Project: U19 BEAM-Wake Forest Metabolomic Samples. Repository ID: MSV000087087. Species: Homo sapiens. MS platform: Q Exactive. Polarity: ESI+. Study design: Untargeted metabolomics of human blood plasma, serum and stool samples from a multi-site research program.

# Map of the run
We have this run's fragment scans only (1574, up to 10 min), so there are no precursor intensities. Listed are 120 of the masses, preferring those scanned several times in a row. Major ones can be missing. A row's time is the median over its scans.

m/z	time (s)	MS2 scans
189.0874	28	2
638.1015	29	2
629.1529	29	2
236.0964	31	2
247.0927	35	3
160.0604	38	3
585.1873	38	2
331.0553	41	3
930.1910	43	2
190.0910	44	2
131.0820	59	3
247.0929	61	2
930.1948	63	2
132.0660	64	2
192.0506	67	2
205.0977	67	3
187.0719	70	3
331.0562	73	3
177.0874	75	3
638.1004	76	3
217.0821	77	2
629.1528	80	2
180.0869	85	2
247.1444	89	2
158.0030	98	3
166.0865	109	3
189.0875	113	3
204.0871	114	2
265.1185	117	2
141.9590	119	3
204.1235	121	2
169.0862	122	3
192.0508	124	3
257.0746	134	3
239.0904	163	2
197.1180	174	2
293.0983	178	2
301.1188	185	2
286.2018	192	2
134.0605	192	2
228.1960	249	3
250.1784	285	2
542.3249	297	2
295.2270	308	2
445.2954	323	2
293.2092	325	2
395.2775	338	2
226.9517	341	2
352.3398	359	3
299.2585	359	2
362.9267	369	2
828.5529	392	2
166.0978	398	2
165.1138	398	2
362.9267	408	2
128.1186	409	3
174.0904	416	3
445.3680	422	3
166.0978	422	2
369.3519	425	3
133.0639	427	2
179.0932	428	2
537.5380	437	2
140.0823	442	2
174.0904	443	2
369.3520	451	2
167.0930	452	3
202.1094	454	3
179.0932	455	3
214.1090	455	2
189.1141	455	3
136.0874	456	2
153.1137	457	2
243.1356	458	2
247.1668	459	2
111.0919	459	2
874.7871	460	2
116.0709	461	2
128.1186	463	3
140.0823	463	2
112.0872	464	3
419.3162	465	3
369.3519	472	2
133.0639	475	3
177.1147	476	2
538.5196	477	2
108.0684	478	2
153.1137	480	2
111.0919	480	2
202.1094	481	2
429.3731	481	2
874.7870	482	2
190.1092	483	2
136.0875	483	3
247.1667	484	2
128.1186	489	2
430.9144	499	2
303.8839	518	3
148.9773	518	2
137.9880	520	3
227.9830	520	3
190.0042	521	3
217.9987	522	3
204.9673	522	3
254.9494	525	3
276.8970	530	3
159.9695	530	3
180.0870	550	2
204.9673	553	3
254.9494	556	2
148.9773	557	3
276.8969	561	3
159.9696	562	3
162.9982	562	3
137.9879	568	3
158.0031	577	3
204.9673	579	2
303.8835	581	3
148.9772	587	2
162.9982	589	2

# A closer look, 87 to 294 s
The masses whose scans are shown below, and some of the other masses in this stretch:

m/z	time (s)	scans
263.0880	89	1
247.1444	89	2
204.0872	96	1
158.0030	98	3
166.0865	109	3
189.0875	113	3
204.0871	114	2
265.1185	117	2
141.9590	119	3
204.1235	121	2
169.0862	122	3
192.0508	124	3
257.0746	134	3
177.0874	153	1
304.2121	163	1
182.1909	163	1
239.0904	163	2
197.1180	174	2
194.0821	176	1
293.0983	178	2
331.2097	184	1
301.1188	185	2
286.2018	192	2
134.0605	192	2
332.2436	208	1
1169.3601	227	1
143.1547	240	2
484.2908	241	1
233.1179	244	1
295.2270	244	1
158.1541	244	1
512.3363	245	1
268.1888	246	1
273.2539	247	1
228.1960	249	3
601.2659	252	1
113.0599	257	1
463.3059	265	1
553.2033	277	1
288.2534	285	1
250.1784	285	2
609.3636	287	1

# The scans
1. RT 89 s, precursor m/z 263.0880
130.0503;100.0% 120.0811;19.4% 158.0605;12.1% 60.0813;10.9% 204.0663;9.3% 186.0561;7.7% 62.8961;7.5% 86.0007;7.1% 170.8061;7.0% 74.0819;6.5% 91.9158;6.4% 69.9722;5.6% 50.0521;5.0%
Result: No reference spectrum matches. Ranked ion formulas (unconfirmed): C9H15N2O7+, score 0.20. Fragments with one fitting formula: 130.0503 C5H8NO3+, 60.0813 C3H10N+.

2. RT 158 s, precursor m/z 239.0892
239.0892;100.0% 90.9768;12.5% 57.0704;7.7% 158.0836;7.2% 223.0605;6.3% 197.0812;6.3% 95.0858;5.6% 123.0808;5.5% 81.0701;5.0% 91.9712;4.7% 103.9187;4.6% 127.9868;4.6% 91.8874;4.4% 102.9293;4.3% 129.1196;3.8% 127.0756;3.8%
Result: Ion formula C10H16NaO5+; adduct and structure open. This ion alone may not settle the call.

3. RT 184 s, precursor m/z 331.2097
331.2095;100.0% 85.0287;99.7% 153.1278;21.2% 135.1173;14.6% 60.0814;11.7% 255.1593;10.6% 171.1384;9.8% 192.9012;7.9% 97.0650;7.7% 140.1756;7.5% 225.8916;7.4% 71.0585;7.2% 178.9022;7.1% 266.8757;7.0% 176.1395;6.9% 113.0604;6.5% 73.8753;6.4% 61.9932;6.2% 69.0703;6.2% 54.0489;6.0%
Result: [M+Na]+ of C15H32O6; best candidate, uncertain: PPG (5), CC(O)COC(C)COC(C)COC(C)COC(C)CO. This ion alone may not settle the call.
Peak assignments: 331.2095 = C15H32NaO6+ precursor; 171.1384 = C10H19O2+; 153.1278 = C10H17O+; 135.1173 = C10H15+; 113.0604 = C6H9O2+; 97.0650 = C6H9O+; 85.0287 = C4H5O2+; 69.0703 = C5H9+

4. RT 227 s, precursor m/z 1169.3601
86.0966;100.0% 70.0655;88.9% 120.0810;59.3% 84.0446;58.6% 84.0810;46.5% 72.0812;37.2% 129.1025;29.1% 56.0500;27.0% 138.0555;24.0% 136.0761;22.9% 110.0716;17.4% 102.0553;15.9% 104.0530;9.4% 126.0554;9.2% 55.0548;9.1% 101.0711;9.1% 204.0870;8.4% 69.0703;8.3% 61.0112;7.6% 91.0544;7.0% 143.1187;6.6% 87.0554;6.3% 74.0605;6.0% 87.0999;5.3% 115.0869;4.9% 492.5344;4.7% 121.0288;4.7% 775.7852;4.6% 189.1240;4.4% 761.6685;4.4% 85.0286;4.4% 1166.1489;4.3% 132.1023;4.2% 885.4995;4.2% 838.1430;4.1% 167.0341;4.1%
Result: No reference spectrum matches. No formula scored well. Fragments with one fitting formula: 138.0555 C7H8NO2+, 136.0761 C8H10NO+, 129.1025 C6H13N2O+, 126.0554 C6H8NO2+, 120.0810 C8H10N+, 110.0716 C5H8N3+, 102.0553 C4H8NO2+, 101.0711 C4H9N2O+, 91.0544 C7H7+, 87.0554 C3H7N2O+, 86.0966 C5H12N+, 84.0810 C5H10N+, 84.0446 C4H6NO+, 74.0605 C3H8NO+, 72.0812 C4H10N+, 70.0655 C4H8N+, 69.0703 C5H9+, 56.0500 C3H6N+. Often a marker: 136.0761 (tyrosine immonium), 120.0810 (phenylalanine immonium), 110.0716 (histidine immonium); isomers are possible.

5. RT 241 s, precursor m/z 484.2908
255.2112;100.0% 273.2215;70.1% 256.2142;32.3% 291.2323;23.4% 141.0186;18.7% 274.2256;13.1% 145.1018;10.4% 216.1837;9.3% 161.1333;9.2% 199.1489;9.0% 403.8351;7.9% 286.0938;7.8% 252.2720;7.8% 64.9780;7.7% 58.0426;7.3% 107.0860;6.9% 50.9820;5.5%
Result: [M+NH4]+ of C25H38O8; probably Androsterone glucuronide, CC12CCC3C(CCC4CC(OC5OC(C(=O)O)C(O)C(O)C5O)CCC43C)C1CCC2=O or a near isomer.
Peak assignments: 291.2323 = C19H31O2+; 273.2215 = C19H29O+; 255.2112 = C19H27+; 199.1489 = C15H19+; 161.1333 = C12H17+; 145.1018 = C11H13+; 141.0186 = C6H5O4+; 107.0860 = C8H11+

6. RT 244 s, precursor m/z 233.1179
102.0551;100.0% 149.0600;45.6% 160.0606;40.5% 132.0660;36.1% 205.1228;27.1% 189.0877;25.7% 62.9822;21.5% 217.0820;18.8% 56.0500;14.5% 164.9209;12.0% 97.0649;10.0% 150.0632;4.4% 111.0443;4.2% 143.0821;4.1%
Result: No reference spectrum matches. No formula scored well. Losses from the precursor: CO to 205.1228. Fragments with one fitting formula: 97.0649 C6H9O+, 56.0500 C3H6N+.

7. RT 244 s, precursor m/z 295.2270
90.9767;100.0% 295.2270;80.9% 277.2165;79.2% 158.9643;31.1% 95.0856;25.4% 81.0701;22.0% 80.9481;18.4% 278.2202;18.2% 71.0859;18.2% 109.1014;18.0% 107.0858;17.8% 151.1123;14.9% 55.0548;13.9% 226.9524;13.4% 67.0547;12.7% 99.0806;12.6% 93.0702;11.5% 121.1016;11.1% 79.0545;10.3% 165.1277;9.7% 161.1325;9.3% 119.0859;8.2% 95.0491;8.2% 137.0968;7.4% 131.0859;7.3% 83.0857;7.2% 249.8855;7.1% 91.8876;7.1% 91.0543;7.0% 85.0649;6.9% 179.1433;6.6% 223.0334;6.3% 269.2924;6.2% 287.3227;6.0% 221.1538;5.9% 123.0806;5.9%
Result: C18H31O3+; most likely C18H30O3 as [M+H]+. No structure assigned.
Peak assignments: 295.2270 = C18H31O3+ precursor; 277.2165 = C18H29O2+; 221.1538 = C14H21O2+; 179.1433 = C12H19O+; 165.1277 = C11H17O+; 161.1325 = C12H17+; 151.1123 = C10H15O+; 137.0968 = C9H13O+; 131.0859 = C10H11+; 123.0806 = C8H11O+; 121.1016 = C9H13+; 119.0859 = C9H11+; 109.1014 = C8H13+; 107.0858 = C8H11+; 99.0806 = C6H11O+; 95.0856 = C7H11+; 95.0491 = C6H7O+; 93.0702 = C7H9+; 91.0543 = C7H7+; 85.0649 = C5H9O+; 83.0857 = C6H11+; 81.0701 = C6H9+; 79.0545 = C6H7+; 71.0859 = C5H11+; 67.0547 = C5H7+; 55.0548 = C4H7+

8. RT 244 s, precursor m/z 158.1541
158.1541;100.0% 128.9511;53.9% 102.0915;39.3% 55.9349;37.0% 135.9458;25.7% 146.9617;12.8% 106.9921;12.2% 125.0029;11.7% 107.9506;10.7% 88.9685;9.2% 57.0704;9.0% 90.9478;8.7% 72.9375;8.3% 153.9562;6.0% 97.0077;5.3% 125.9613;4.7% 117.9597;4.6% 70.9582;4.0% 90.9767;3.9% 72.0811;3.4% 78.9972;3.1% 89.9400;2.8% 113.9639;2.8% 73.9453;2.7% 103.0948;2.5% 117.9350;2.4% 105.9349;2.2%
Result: Tentative composition C9H20NO+. This scan alone may not settle the call. Some main peaks are unassigned, so the spectrum may be mixed.

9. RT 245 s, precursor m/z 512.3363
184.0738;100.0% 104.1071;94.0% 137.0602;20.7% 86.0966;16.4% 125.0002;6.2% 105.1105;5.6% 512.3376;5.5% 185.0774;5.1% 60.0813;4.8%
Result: Tentatively the lipid LPC 16:0;O (C24H50NO8P, [M+H]+).
Peak assignments: 512.3376 = C24H51NO8P+ precursor; 184.0738 = C5H15NO4P+; 137.0602 = C8H9O2+; 125.0002 = C2H6O4P+; 104.1071 = C5H14NO+; 86.0966 = C5H12N+; 60.0813 = C3H10N+

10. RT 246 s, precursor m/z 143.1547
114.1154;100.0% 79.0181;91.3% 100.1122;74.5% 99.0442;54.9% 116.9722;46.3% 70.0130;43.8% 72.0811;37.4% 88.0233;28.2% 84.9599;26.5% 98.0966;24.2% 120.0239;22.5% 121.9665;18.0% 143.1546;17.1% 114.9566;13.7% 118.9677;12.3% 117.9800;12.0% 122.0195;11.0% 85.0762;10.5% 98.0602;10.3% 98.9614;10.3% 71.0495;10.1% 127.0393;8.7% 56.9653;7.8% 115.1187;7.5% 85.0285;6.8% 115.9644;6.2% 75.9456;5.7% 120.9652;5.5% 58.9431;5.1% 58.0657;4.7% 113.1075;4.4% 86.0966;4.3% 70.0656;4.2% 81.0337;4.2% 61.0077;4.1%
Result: C8H19N2+; most likely C8H18N2 as [M+H]+. No structure assigned. Some main peaks are unassigned, so the spectrum may be mixed.

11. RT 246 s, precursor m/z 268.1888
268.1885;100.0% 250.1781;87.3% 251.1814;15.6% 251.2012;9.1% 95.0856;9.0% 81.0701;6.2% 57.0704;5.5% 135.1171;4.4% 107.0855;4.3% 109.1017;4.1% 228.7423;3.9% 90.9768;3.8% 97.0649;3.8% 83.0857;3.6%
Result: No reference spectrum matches. Ranked ion formulas (unconfirmed): C13H27NNaO3+, score 0.20. Losses from the precursor: H2O to 250.1781. Fragments with one fitting formula: 57.0704 C4H9+.

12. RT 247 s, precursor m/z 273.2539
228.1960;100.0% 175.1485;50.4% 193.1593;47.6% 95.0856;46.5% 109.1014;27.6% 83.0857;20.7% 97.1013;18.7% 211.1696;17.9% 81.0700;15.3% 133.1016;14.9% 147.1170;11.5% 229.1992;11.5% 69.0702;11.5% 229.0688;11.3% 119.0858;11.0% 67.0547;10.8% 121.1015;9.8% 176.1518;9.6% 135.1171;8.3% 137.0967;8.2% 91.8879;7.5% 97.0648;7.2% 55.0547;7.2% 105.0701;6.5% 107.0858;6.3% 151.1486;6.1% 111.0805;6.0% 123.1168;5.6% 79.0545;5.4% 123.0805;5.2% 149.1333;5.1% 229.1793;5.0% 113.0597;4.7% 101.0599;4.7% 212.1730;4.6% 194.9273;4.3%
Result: Tentative composition C15H33N2O2+. The call may need more than this one scan.
Peak assignments: 228.1960 = C13H26NO2+; 149.1333 = C11H17+; 147.1170 = C11H15+; 137.0967 = C9H13O+; 135.1171 = C10H15+; 133.1016 = C10H13+; 123.1168 = C9H15+; 123.0805 = C8H11O+; 121.1015 = C9H13+; 119.0858 = C9H11+; 113.0597 = C6H9O2+; 111.0805 = C7H11O+; 109.1014 = C8H13+; 107.0858 = C8H11+; 105.0701 = C8H9+; 101.0599 = C5H9O2+; 97.1013 = C7H13+; 97.0648 = C6H9O+; 95.0856 = C7H11+; 83.0857 = C6H11+; 81.0700 = C6H9+; 79.0545 = C6H7+; 69.0702 = C5H9+; 67.0547 = C5H7+; 55.0547 = C4H7+

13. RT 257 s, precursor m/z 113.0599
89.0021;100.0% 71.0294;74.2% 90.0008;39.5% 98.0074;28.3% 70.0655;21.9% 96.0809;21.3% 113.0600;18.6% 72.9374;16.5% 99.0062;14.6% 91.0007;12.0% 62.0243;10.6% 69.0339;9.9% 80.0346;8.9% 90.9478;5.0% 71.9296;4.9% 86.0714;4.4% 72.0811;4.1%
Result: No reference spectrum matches. No formula scored well. Fragments with one fitting formula: 69.0339 C4H5O+.

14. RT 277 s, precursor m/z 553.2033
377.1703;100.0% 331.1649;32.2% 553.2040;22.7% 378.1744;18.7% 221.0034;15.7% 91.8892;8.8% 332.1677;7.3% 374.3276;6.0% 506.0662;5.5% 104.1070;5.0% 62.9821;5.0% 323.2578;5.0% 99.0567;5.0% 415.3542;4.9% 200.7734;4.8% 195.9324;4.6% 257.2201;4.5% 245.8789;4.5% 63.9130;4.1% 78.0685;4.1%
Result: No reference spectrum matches. No formula scored well. Losses from the precursor: C6H8O6 to 377.1703. Fragments with one fitting formula: 104.1070 C5H14NO+.

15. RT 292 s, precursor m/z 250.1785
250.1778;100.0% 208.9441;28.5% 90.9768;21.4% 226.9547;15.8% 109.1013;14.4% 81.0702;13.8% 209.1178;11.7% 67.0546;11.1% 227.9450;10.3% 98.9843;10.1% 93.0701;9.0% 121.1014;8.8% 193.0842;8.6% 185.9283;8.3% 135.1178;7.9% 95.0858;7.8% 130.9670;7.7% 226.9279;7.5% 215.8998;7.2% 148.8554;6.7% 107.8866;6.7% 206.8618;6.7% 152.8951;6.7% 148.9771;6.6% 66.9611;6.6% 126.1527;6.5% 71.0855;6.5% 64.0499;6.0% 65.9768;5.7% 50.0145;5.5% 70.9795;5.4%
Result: Tentative composition C13H25NNaO2+. This ion alone may not settle the call.

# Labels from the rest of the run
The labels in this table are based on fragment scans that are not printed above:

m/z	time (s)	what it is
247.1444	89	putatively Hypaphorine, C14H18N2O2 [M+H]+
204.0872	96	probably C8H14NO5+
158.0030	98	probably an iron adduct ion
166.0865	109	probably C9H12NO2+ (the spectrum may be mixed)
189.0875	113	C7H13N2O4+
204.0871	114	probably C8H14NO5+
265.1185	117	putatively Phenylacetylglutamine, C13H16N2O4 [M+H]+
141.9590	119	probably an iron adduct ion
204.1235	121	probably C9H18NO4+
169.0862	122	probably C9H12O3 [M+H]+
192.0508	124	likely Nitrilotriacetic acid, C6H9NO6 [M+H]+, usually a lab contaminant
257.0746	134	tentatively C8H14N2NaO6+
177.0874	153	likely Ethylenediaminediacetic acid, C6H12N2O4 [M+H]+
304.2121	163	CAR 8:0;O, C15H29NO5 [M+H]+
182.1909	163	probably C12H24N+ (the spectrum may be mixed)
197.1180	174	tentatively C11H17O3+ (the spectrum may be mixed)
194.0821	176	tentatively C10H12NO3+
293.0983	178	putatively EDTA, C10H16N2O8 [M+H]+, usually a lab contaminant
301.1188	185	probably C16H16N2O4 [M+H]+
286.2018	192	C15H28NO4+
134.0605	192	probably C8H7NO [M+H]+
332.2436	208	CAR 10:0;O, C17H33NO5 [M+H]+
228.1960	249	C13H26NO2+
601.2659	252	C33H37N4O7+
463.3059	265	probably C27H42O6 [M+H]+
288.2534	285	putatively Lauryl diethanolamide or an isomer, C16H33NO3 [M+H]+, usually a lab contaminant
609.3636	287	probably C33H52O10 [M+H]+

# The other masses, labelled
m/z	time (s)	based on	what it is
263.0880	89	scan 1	not assigned
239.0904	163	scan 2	probably C10H16NaO5+
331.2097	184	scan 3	tentatively PPG (5), C15H32O6 [M+Na]+, usually a lab contaminant
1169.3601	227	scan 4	not assigned
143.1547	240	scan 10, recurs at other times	probably C8H18N2 [M+H]+ (the spectrum may be mixed) (perhaps background, or a peak's tail)
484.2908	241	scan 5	likely Androsterone glucuronide or an isomer, C25H38O8 [M+NH4]+
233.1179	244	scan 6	not assigned
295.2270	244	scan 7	probably C18H30O3 [M+H]+
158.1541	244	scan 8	tentatively C9H20NO+ (the spectrum may be mixed)
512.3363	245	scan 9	tentatively LPC 16:0;O, C24H50NO8P [M+H]+
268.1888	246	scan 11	not assigned
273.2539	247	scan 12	tentatively C15H33N2O2+
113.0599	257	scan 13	not assigned
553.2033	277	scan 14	not assigned
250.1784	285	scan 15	tentatively C13H25NNaO2+